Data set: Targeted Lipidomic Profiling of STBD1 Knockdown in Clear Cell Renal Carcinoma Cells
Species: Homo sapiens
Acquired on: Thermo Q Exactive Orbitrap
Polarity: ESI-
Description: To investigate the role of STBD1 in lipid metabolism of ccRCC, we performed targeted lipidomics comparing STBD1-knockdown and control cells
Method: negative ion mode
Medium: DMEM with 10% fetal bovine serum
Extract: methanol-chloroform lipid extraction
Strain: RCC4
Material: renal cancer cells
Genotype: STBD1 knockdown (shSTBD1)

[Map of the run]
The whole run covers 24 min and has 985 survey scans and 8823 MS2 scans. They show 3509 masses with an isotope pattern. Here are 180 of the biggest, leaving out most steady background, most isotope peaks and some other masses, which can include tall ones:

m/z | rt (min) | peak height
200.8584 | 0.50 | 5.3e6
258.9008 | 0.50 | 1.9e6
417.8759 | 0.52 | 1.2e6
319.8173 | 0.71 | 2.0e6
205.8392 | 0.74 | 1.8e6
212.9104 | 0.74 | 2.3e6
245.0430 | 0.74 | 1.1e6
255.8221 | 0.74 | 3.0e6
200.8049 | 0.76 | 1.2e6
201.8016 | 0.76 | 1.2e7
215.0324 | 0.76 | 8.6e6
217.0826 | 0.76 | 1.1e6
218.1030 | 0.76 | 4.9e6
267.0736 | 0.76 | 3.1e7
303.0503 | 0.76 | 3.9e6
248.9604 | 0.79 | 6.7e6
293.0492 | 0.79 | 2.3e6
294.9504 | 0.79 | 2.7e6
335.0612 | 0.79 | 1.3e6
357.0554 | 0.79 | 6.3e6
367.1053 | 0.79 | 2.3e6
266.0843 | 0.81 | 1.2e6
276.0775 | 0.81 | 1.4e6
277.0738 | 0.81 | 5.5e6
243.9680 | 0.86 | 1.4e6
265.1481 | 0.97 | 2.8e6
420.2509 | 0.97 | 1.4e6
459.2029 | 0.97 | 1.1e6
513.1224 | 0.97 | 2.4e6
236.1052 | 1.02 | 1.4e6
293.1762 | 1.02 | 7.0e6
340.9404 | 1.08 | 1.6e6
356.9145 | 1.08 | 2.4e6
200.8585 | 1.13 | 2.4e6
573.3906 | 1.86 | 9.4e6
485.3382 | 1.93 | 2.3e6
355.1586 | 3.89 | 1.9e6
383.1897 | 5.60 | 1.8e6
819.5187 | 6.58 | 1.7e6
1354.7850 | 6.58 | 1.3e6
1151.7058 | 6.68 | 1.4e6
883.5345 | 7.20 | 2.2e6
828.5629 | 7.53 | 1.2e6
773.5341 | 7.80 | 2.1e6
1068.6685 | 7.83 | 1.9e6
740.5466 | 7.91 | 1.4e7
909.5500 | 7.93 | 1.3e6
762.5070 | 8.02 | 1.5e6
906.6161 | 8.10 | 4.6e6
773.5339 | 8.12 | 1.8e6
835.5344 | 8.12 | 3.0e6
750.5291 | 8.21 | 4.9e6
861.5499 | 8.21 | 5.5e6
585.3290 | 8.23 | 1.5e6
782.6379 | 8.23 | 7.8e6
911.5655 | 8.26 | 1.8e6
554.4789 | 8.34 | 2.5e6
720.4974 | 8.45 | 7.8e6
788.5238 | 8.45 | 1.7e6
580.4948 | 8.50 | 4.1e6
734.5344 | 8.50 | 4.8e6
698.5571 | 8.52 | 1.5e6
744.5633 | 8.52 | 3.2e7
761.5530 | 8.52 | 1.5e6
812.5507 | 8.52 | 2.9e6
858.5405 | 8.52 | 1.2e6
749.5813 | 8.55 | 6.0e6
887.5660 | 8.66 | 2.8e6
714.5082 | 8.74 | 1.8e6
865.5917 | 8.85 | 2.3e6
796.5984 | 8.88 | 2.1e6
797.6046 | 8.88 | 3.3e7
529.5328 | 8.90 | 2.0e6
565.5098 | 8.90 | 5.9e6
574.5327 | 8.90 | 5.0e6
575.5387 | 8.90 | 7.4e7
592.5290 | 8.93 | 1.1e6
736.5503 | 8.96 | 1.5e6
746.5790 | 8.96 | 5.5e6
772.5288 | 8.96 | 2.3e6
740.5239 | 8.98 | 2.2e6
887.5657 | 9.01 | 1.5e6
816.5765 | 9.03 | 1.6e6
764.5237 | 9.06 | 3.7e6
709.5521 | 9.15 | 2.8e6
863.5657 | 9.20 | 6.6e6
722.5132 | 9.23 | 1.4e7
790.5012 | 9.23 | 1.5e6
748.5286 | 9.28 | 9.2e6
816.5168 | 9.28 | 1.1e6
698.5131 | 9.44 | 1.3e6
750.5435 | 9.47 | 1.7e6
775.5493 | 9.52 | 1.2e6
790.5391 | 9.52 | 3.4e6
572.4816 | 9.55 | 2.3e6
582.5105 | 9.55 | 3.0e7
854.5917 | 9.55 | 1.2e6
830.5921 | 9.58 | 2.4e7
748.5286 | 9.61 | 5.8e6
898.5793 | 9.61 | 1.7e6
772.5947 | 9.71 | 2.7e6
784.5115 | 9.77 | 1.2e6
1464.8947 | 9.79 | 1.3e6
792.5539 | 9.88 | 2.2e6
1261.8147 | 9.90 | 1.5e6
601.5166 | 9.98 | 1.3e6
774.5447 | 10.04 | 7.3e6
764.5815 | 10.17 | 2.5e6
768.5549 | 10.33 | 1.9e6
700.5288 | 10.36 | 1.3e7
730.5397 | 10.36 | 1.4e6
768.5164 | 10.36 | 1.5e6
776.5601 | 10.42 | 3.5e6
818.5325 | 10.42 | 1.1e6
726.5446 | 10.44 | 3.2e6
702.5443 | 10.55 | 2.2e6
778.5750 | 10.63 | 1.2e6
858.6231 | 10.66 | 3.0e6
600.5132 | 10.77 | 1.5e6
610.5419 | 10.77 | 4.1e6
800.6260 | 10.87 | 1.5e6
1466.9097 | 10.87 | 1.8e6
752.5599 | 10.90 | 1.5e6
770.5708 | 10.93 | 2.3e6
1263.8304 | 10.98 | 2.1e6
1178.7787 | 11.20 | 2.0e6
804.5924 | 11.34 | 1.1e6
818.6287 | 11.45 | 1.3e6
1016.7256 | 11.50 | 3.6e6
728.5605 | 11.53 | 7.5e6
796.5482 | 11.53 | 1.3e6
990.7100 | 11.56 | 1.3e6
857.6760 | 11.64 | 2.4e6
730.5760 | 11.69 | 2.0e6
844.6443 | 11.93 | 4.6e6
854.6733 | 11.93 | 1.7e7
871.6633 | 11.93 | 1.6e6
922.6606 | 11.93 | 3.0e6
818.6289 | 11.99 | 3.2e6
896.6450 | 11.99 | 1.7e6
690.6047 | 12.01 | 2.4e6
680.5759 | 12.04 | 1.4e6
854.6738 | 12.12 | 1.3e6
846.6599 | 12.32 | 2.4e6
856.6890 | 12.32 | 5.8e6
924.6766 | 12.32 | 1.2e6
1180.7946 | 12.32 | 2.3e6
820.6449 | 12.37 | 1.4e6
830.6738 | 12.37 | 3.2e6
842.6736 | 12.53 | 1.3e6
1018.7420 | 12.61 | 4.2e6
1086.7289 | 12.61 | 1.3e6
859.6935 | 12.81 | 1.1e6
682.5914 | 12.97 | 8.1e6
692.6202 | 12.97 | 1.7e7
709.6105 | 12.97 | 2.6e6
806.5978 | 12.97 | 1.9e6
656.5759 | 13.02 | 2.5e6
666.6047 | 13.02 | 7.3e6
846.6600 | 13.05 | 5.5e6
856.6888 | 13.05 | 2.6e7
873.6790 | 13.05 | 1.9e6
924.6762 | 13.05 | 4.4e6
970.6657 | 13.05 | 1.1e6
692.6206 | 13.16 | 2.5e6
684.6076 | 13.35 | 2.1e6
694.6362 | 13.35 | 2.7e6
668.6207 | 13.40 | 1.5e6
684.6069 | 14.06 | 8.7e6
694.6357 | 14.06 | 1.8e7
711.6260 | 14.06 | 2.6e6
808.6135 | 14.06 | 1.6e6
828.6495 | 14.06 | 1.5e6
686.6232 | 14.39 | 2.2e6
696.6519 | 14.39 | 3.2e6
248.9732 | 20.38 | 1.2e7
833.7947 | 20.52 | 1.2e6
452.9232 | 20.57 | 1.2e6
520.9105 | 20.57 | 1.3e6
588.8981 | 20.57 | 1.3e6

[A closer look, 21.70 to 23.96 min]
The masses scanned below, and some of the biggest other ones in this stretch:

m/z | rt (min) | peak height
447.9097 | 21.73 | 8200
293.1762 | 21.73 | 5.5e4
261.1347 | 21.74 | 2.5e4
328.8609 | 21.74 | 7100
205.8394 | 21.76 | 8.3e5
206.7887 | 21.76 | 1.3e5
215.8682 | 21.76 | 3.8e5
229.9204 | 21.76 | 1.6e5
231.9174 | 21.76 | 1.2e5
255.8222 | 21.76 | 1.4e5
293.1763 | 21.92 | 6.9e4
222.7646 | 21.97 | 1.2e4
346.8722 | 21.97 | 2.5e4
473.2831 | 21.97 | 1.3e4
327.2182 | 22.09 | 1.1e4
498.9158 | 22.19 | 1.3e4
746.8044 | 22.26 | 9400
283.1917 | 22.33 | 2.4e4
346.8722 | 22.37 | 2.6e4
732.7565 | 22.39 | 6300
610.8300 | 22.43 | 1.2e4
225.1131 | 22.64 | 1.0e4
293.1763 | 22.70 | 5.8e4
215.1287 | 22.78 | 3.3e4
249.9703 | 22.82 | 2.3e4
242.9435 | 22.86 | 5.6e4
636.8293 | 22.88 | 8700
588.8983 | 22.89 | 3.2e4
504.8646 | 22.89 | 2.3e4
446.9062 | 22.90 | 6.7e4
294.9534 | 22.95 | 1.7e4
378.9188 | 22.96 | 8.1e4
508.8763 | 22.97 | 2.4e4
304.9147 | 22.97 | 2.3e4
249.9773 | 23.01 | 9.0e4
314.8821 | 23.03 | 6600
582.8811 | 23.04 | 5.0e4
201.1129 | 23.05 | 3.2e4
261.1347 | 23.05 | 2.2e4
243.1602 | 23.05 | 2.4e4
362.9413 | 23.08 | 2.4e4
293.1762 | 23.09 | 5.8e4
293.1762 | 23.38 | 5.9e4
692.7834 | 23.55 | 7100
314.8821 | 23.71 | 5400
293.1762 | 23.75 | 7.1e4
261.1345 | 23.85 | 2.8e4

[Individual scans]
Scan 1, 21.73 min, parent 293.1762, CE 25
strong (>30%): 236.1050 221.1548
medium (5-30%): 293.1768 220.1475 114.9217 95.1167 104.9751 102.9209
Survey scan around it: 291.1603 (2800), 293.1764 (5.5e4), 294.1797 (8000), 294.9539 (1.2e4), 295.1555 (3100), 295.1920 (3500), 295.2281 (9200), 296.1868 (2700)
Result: Likely formula C17H26O4 ([M-H]-, ion C17H25O4-).
Annotated peaks: m/z 220.1475 C14H20O2-•; m/z 221.1548 C14H21O2-; m/z 236.1050 C13H16O4-•; m/z 293.1768 precursor
Candidates for C17H26O4 [M-H]-, with the chance of each: CC(C)(C)C1=CC(O)(CCC(=O)O)C=C(C(C)(C)C)C1=O 0.36; CCOC(=O)C1=CC(O)(C(C)(C)C)C(=O)C(C(C)(C)C)=C1 0.04; (3,5-ditert-butyl-4-hydroxyphenyl) 3-hydroxypropanoate, CC(C)(C)c1cc(OC(=O)CCO)cc(C(C)(C)C)c1O 0.04; other 0.56

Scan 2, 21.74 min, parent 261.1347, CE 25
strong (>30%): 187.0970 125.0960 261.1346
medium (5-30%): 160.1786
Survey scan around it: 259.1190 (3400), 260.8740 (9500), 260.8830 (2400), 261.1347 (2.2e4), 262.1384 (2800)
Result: Ion formula C12H21O6-; adduct and structure open.
Annotated peaks: m/z 187.0970 C9H15O4-; m/z 261.1346 precursor

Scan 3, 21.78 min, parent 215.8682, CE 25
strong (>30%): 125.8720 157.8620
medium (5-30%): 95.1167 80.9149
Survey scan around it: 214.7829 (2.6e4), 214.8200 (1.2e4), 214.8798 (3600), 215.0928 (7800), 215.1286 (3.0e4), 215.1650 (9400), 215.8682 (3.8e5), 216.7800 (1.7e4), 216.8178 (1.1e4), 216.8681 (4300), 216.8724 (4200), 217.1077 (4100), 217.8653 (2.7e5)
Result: Reads as inorganic or metal-containing ion.

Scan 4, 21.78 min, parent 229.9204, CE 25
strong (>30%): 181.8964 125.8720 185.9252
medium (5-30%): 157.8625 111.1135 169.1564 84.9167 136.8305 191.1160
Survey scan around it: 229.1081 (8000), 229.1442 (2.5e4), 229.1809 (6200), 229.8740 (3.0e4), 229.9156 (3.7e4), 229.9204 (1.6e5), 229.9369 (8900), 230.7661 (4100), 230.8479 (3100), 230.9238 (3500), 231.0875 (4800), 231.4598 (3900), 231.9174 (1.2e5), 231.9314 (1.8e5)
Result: Reads as inorganic or metal-containing ion.

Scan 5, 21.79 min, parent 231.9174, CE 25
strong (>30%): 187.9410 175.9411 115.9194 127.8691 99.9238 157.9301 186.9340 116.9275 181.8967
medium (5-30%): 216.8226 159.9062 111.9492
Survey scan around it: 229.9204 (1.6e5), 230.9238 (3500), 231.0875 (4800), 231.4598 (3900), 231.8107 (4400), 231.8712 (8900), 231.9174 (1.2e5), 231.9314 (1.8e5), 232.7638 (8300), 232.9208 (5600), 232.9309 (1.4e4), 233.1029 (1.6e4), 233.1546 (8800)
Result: Reads as inorganic or metal-containing ion. The spectrum may be mixed.

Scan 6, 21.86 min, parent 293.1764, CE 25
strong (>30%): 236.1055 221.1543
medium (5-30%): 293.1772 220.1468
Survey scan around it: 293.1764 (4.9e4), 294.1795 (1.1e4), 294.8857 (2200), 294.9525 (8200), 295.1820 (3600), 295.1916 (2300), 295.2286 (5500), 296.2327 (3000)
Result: Likely formula C17H26O4 ([M-H]-, ion C17H25O4-).
Annotated peaks: m/z 220.1468 C14H20O2-•; m/z 221.1543 C14H21O2-; m/z 236.1055 C13H16O4-•; m/z 293.1772 precursor
Candidates for C17H26O4 [M-H]-, with the chance of each: CC(C)(C)C1=CC(O)(CCC(=O)O)C=C(C(C)(C)C)C1=O 0.37; CCOC(=O)C1=CC(O)(C(C)(C)C)C(=O)C(C(C)(C)C)=C1 0.04; (3,5-ditert-butyl-4-hydroxyphenyl) 3-hydroxypropanoate, CC(C)(C)c1cc(OC(=O)CCO)cc(C(C)(C)C)c1O 0.04; other 0.55

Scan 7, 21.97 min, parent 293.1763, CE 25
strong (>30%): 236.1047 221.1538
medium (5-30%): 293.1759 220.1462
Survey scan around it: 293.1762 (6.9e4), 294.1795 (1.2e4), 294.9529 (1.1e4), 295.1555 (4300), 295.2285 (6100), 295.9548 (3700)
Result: Likely formula C17H26O4 ([M-H]-, ion C17H25O4-).
Annotated peaks: m/z 220.1462 C14H20O2-•; m/z 221.1538 C14H21O2-; m/z 236.1047 C13H16O4-•; m/z 293.1759 precursor
Candidates for C17H26O4 [M-H]-, with the chance of each: CC(C)(C)C1=CC(O)(CCC(=O)O)C=C(C(C)(C)C)C1=O 0.37; CCOC(=O)C1=CC(O)(C(C)(C)C)C(=O)C(C(C)(C)C)=C1 0.04; (3,5-ditert-butyl-4-hydroxyphenyl) 3-hydroxypropanoate, CC(C)(C)c1cc(OC(=O)CCO)cc(C(C)(C)C)c1O 0.04; other 0.55

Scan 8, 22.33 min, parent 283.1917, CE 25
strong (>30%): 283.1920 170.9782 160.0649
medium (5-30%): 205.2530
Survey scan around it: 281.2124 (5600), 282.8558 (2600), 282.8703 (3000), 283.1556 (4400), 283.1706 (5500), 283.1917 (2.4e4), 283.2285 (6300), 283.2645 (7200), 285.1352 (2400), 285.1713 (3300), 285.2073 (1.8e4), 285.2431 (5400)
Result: Tentative composition C16H27O4-. The spectrum may be mixed.

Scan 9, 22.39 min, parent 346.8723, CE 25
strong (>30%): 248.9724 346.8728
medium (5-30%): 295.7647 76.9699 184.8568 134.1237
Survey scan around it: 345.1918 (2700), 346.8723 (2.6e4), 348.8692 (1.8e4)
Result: Reads as inorganic or metal-containing ion.

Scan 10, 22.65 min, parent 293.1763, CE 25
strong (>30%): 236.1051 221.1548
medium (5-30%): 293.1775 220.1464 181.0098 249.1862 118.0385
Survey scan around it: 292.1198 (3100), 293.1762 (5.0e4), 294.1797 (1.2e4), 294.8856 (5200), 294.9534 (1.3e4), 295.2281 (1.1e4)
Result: Likely formula C17H26O4 ([M-H]-, ion C17H25O4-).
Annotated peaks: m/z 220.1464 C14H20O2-•; m/z 221.1548 C14H21O2-; m/z 236.1051 C13H16O4-•; m/z 249.1862 C16H25O2-; m/z 293.1775 precursor
Candidates for C17H26O4 [M-H]-, with the chance of each: CC(C)(C)C1=CC(O)(CCC(=O)O)C=C(C(C)(C)C)C1=O 0.36; CCOC(=O)C1=CC(O)(C(C)(C)C)C(=O)C(C(C)(C)C)=C1 0.04; (3,5-ditert-butyl-4-hydroxyphenyl) 3-hydroxypropanoate, CC(C)(C)c1cc(OC(=O)CCO)cc(C(C)(C)C)c1O 0.04; other 0.56

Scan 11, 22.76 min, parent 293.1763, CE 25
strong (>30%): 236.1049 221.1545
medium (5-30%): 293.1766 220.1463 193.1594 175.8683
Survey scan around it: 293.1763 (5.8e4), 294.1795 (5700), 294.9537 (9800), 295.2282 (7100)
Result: Likely formula C17H26O4 ([M-H]-, ion C17H25O4-).
Annotated peaks: m/z 193.1594 C13H21O-; m/z 220.1463 C14H20O2-•; m/z 221.1545 C14H21O2-; m/z 236.1049 C13H16O4-•; m/z 293.1766 precursor
Candidates for C17H26O4 [M-H]-, with the chance of each: CC(C)(C)C1=CC(O)(CCC(=O)O)C=C(C(C)(C)C)C1=O 0.05; CCOC(=O)C1=CC(O)(C(C)(C)C)C(=O)C(C(C)(C)C)=C1 0.04; CCOC(=O)c1cc(O)c(C(C)(C)C)c(C(C)(C)C)c1O (in silico) 0.04; other 0.87

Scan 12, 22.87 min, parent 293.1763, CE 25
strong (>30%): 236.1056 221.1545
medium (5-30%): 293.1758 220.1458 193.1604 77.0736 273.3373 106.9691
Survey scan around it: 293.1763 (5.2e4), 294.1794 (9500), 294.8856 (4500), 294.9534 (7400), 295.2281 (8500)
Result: Likely formula C17H26O4 ([M-H]-, ion C17H25O4-).
Annotated peaks: m/z 193.1604 C13H21O-; m/z 220.1458 C14H20O2-•; m/z 221.1545 C14H21O2-; m/z 236.1056 C13H16O4-•; m/z 293.1758 precursor
Candidates for C17H26O4 [M-H]-, with the chance of each: CC(C)(C)C1=CC(O)(CCC(=O)O)C=C(C(C)(C)C)C1=O 0.36; CCOC(=O)C1=CC(O)(C(C)(C)C)C(=O)C(C(C)(C)C)=C1 0.04; (3,5-ditert-butyl-4-hydroxyphenyl) 3-hydroxypropanoate, CC(C)(C)c1cc(OC(=O)CCO)cc(C(C)(C)C)c1O 0.04; other 0.56

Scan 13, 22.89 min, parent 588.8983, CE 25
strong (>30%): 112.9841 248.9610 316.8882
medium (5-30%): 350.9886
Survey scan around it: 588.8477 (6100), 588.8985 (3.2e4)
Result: Reads as inorganic or metal-containing ion.

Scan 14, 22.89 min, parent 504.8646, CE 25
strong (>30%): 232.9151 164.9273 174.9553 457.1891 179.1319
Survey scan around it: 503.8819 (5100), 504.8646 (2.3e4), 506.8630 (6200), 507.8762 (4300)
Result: Reads as inorganic or metal-containing ion.

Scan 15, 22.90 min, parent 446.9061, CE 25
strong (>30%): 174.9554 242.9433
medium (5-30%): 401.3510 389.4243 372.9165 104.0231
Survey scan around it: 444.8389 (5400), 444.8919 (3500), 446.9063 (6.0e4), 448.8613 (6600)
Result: Reads as inorganic or metal-containing ion.

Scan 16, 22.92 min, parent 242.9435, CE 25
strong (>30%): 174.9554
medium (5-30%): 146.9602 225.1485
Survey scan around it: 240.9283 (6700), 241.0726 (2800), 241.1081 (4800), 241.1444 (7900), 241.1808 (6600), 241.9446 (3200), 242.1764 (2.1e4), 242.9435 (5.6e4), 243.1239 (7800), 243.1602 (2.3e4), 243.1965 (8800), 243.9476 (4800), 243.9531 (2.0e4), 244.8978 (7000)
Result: Reads as inorganic or metal-containing ion. A better scan would help confirm this.

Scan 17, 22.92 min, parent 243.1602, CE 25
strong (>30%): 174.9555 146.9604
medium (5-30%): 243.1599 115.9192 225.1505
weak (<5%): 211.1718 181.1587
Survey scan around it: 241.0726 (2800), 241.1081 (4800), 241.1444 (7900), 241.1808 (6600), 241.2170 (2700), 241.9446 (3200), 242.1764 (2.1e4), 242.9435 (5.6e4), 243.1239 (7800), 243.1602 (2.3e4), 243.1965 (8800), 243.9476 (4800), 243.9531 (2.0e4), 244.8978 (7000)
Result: Tentative composition C13H23O4-. Much of the strong signal is not assigned to this ion. The spectrum may be mixed.

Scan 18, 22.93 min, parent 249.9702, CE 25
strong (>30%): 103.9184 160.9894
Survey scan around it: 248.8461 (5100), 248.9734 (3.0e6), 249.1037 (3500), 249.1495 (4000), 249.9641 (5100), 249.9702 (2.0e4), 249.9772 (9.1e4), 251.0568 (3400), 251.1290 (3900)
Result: Reads as inorganic or metal-containing ion. A better scan would help confirm this. The spectrum may be mixed.

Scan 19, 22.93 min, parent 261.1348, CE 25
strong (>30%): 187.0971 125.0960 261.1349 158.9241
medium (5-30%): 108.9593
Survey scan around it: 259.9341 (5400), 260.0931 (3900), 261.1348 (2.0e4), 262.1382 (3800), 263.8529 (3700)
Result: Tentative composition C12H21O6-.

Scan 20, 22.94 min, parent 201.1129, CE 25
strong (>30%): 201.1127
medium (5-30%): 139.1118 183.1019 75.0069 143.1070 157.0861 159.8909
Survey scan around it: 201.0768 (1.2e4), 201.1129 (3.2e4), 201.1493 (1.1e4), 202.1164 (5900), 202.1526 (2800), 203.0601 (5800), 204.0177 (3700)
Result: Tentative composition C10H17O4-.

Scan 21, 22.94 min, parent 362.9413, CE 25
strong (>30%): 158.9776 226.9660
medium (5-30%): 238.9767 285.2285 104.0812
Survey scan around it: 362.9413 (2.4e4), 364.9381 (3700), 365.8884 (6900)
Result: Reads as inorganic or metal-containing ion.

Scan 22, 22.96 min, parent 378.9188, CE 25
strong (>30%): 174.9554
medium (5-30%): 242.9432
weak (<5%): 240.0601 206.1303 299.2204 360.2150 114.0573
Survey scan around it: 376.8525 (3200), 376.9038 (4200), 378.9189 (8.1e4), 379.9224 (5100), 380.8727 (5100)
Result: Reads as inorganic or metal-containing ion. A better scan would help confirm this.

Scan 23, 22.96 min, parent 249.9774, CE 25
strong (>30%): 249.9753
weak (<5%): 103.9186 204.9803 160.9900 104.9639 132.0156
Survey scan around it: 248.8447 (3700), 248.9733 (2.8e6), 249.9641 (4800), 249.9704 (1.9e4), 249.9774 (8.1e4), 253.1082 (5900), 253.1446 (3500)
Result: Reads as inorganic or metal-containing ion.

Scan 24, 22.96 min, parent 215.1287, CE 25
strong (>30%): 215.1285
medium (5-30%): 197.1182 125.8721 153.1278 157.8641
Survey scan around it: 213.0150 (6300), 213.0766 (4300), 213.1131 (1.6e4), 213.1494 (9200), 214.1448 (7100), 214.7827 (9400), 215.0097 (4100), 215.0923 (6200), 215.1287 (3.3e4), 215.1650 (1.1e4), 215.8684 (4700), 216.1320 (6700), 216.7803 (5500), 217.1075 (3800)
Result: Likely formula C11H20O4 ([M-H]-, ion C11H19O4-).
Annotated peaks: m/z 153.1278 C10H17O-; m/z 197.1182 C11H17O3-; m/z 215.1285 precursor

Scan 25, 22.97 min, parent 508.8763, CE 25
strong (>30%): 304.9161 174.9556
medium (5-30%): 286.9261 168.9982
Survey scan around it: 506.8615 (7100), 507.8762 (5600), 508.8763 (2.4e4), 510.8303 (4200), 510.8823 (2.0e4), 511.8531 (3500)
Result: Reads as inorganic or metal-containing ion.

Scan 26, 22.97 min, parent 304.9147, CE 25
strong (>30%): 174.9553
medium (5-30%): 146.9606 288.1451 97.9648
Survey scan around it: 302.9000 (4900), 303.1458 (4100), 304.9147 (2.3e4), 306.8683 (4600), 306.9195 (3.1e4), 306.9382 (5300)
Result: Reads as inorganic or metal-containing ion.

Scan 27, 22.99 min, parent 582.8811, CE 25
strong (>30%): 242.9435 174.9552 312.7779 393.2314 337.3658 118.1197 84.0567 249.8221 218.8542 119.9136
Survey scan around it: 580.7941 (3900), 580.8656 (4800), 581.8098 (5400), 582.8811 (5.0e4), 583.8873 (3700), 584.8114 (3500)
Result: Reads as inorganic or metal-containing ion.

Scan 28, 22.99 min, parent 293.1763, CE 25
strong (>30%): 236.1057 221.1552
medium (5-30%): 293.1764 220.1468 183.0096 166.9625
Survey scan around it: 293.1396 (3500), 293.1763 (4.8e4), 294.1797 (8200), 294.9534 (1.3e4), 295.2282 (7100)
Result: Likely formula C17H26O4 ([M-H]-, ion C17H25O4-).
Annotated peaks: m/z 220.1468 C14H20O2-•; m/z 221.1552 C14H21O2-; m/z 236.1057 C13H16O4-•; m/z 293.1764 precursor
Candidates for C17H26O4 [M-H]-, with the chance of each: CC(C)(C)C1=CC(O)(CCC(=O)O)C=C(C(C)(C)C)C1=O 0.37; CCOC(=O)C1=CC(O)(C(C)(C)C)C(=O)C(C(C)(C)C)=C1 0.04; (3,5-ditert-butyl-4-hydroxyphenyl) 3-hydroxypropanoate, CC(C)(C)c1cc(OC(=O)CCO)cc(C(C)(C)C)c1O 0.04; other 0.55

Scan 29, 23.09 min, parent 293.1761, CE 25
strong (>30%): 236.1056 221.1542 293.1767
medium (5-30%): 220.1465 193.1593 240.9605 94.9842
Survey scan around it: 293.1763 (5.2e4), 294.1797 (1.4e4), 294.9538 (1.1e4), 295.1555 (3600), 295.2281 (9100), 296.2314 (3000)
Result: Ion formula C17H25O4-; adduct and structure open.
Annotated peaks: m/z 193.1593 C13H21O-; m/z 220.1465 C14H20O2-•; m/z 221.1542 C14H21O2-; m/z 236.1056 C13H16O4-•; m/z 293.1767 precursor

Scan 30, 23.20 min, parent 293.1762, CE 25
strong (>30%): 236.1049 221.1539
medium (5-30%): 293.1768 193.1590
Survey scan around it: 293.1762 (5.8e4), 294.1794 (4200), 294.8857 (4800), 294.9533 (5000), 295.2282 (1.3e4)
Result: Likely formula C17H26O4 ([M-H]-, ion C17H25O4-).
Annotated peaks: m/z 193.1590 C13H21O-; m/z 221.1539 C14H21O2-; m/z 236.1049 C13H16O4-•; m/z 293.1768 precursor

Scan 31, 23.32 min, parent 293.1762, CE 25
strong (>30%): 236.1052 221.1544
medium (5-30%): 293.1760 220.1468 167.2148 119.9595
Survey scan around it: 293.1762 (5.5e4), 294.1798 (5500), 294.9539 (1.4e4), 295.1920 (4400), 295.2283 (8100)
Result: Likely formula C17H26O4 ([M-H]-, ion C17H25O4-).
Annotated peaks: m/z 220.1468 C14H20O2-•; m/z 221.1544 C14H21O2-; m/z 236.1052 C13H16O4-•; m/z 293.1760 precursor
Candidates for C17H26O4 [M-H]-, with the chance of each: CC(C)(C)C1=CC(O)(CCC(=O)O)C=C(C(C)(C)C)C1=O 0.37; CCOC(=O)C1=CC(O)(C(C)(C)C)C(=O)C(C(C)(C)C)=C1 0.04; (3,5-ditert-butyl-4-hydroxyphenyl) 3-hydroxypropanoate, CC(C)(C)c1cc(OC(=O)CCO)cc(C(C)(C)C)c1O 0.04; other 0.55

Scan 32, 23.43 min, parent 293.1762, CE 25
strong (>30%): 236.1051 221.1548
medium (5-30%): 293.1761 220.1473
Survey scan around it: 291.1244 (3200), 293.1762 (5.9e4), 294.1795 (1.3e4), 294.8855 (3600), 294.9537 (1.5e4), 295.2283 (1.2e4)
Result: Likely formula C17H26O4 ([M-H]-, ion C17H25O4-).
Annotated peaks: m/z 220.1473 C14H20O2-•; m/z 221.1548 C14H21O2-; m/z 236.1051 C13H16O4-•; m/z 293.1761 precursor
Candidates for C17H26O4 [M-H]-, with the chance of each: CC(C)(C)C1=CC(O)(CCC(=O)O)C=C(C(C)(C)C)C1=O 0.37; CCOC(=O)C1=CC(O)(C(C)(C)C)C(=O)C(C(C)(C)C)=C1 0.04; (3,5-ditert-butyl-4-hydroxyphenyl) 3-hydroxypropanoate, CC(C)(C)c1cc(OC(=O)CCO)cc(C(C)(C)C)c1O 0.04; other 0.55

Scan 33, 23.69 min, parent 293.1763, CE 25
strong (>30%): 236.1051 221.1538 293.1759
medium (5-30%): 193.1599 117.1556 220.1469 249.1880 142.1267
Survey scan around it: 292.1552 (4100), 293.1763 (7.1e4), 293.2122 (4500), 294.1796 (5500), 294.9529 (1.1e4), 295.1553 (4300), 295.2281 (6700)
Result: Likely formula C17H26O4 ([M-H]-, ion C17H25O4-).
Annotated peaks: m/z 193.1599 C13H21O-; m/z 220.1469 C14H20O2-•; m/z 221.1538 C14H21O2-; m/z 236.1051 C13H16O4-•; m/z 293.1759 precursor
Candidates for C17H26O4 [M-H]-, with the chance of each: CC(C)(C)C1=CC(O)(CCC(=O)O)C=C(C(C)(C)C)C1=O 0.36; CCOC(=O)C1=CC(O)(C(C)(C)C)C(=O)C(C(C)(C)C)=C1 0.04; (3,5-ditert-butyl-4-hydroxyphenyl) 3-hydroxypropanoate, CC(C)(C)c1cc(OC(=O)CCO)cc(C(C)(C)C)c1O 0.04; other 0.56

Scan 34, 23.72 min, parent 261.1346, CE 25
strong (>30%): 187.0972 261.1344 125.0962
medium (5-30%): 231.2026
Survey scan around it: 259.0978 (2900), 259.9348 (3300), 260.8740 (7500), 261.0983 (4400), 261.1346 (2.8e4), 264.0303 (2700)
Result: Ion formula C12H21O6-; adduct and structure open.
Annotated peaks: m/z 125.0962 C8H13O-; m/z 187.0972 C9H15O4-; m/z 261.1344 precursor

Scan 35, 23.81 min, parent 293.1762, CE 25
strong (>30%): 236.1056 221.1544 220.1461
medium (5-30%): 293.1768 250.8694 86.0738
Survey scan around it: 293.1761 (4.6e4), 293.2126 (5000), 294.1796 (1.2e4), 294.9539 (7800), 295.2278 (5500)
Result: Ion formula C17H25O4-; adduct and structure open.
Annotated peaks: m/z 220.1461 C14H20O2-•; m/z 221.1544 C14H21O2-; m/z 236.1056 C13H16O4-•; m/z 293.1768 precursor

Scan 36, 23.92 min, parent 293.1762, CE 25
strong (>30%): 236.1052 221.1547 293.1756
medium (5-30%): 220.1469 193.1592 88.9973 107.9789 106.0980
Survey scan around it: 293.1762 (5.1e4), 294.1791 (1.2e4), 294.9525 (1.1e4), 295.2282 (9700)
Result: Ion formula C17H25O4-; adduct and structure open.
Annotated peaks: m/z 193.1592 C13H21O-; m/z 220.1469 C14H20O2-•; m/z 221.1547 C14H21O2-; m/z 236.1052 C13H16O4-•; m/z 293.1756 precursor

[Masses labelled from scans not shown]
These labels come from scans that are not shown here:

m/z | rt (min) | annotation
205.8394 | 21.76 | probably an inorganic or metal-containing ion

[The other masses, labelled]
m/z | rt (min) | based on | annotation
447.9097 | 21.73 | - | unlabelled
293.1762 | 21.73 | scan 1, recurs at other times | probably C17H26O4 [M-H]- (perhaps background, or a peak's tail)
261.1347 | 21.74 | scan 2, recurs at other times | C12H21O6- (perhaps background, or a peak's tail)
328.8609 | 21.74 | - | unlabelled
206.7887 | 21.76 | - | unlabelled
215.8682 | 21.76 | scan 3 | probably an inorganic or metal-containing ion
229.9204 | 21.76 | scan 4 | probably an inorganic or metal-containing ion
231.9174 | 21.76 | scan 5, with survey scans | probably an isotope peak of 229.9204
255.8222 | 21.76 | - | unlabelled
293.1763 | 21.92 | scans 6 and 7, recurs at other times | probably C17H26O4 [M-H]- (perhaps background, or a peak's tail)
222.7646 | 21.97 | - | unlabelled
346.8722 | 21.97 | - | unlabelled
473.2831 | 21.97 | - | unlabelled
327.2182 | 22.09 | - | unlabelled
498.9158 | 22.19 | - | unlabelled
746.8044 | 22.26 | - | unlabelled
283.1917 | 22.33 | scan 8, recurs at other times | tentatively C16H27O4- (the spectrum may be mixed) (perhaps background, or a peak's tail)
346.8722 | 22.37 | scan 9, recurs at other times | probably an inorganic or metal-containing ion (perhaps background, or a peak's tail)
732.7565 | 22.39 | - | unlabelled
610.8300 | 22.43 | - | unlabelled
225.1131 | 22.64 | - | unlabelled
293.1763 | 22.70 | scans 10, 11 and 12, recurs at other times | probably C17H26O4 [M-H]- (perhaps background, or a peak's tail)
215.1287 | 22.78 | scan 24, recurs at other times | probably C11H20O4 [M-H]- (perhaps background, or a peak's tail)
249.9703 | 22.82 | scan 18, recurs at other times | probably an inorganic or metal-containing ion (perhaps background, or a peak's tail)
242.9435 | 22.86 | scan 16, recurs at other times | probably an inorganic or metal-containing ion (perhaps background, or a peak's tail)
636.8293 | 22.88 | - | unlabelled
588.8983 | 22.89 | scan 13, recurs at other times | probably an inorganic or metal-containing ion (perhaps background, or a peak's tail)
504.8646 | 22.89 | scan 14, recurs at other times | probably an inorganic or metal-containing ion (perhaps background, or a peak's tail)
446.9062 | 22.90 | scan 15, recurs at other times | probably an inorganic or metal-containing ion (perhaps background, or a peak's tail)
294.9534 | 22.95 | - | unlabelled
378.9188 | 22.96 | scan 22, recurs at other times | probably an inorganic or metal-containing ion (perhaps background, or a peak's tail)
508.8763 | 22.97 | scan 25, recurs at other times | probably an inorganic or metal-containing ion (perhaps background, or a peak's tail)
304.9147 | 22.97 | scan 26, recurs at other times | probably an inorganic or metal-containing ion (perhaps background, or a peak's tail)
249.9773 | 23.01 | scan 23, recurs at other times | probably an inorganic or metal-containing ion (perhaps background, or a peak's tail)
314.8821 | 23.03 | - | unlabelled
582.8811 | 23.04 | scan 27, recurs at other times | probably an inorganic or metal-containing ion (perhaps background, or a peak's tail)
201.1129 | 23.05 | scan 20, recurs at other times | tentatively C10H17O4- (perhaps background, or a peak's tail)
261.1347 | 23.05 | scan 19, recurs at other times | tentatively C12H21O6- (perhaps background, or a peak's tail)
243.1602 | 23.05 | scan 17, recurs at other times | tentatively C13H23O4- (the spectrum may be mixed) (perhaps background, or a peak's tail)
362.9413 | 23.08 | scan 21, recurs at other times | probably an inorganic or metal-containing ion (perhaps background, or a peak's tail)
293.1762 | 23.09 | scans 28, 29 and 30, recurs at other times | probably C17H26O4 [M-H]- (perhaps background, or a peak's tail)
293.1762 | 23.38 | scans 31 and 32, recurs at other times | probably C17H26O4 [M-H]- (perhaps background, or a peak's tail)
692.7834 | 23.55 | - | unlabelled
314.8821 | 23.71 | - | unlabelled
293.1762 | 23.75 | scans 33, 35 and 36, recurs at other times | probably C17H26O4 [M-H]- (perhaps background, or a peak's tail)
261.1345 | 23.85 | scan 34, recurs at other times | C12H21O6- (perhaps background, or a peak's tail)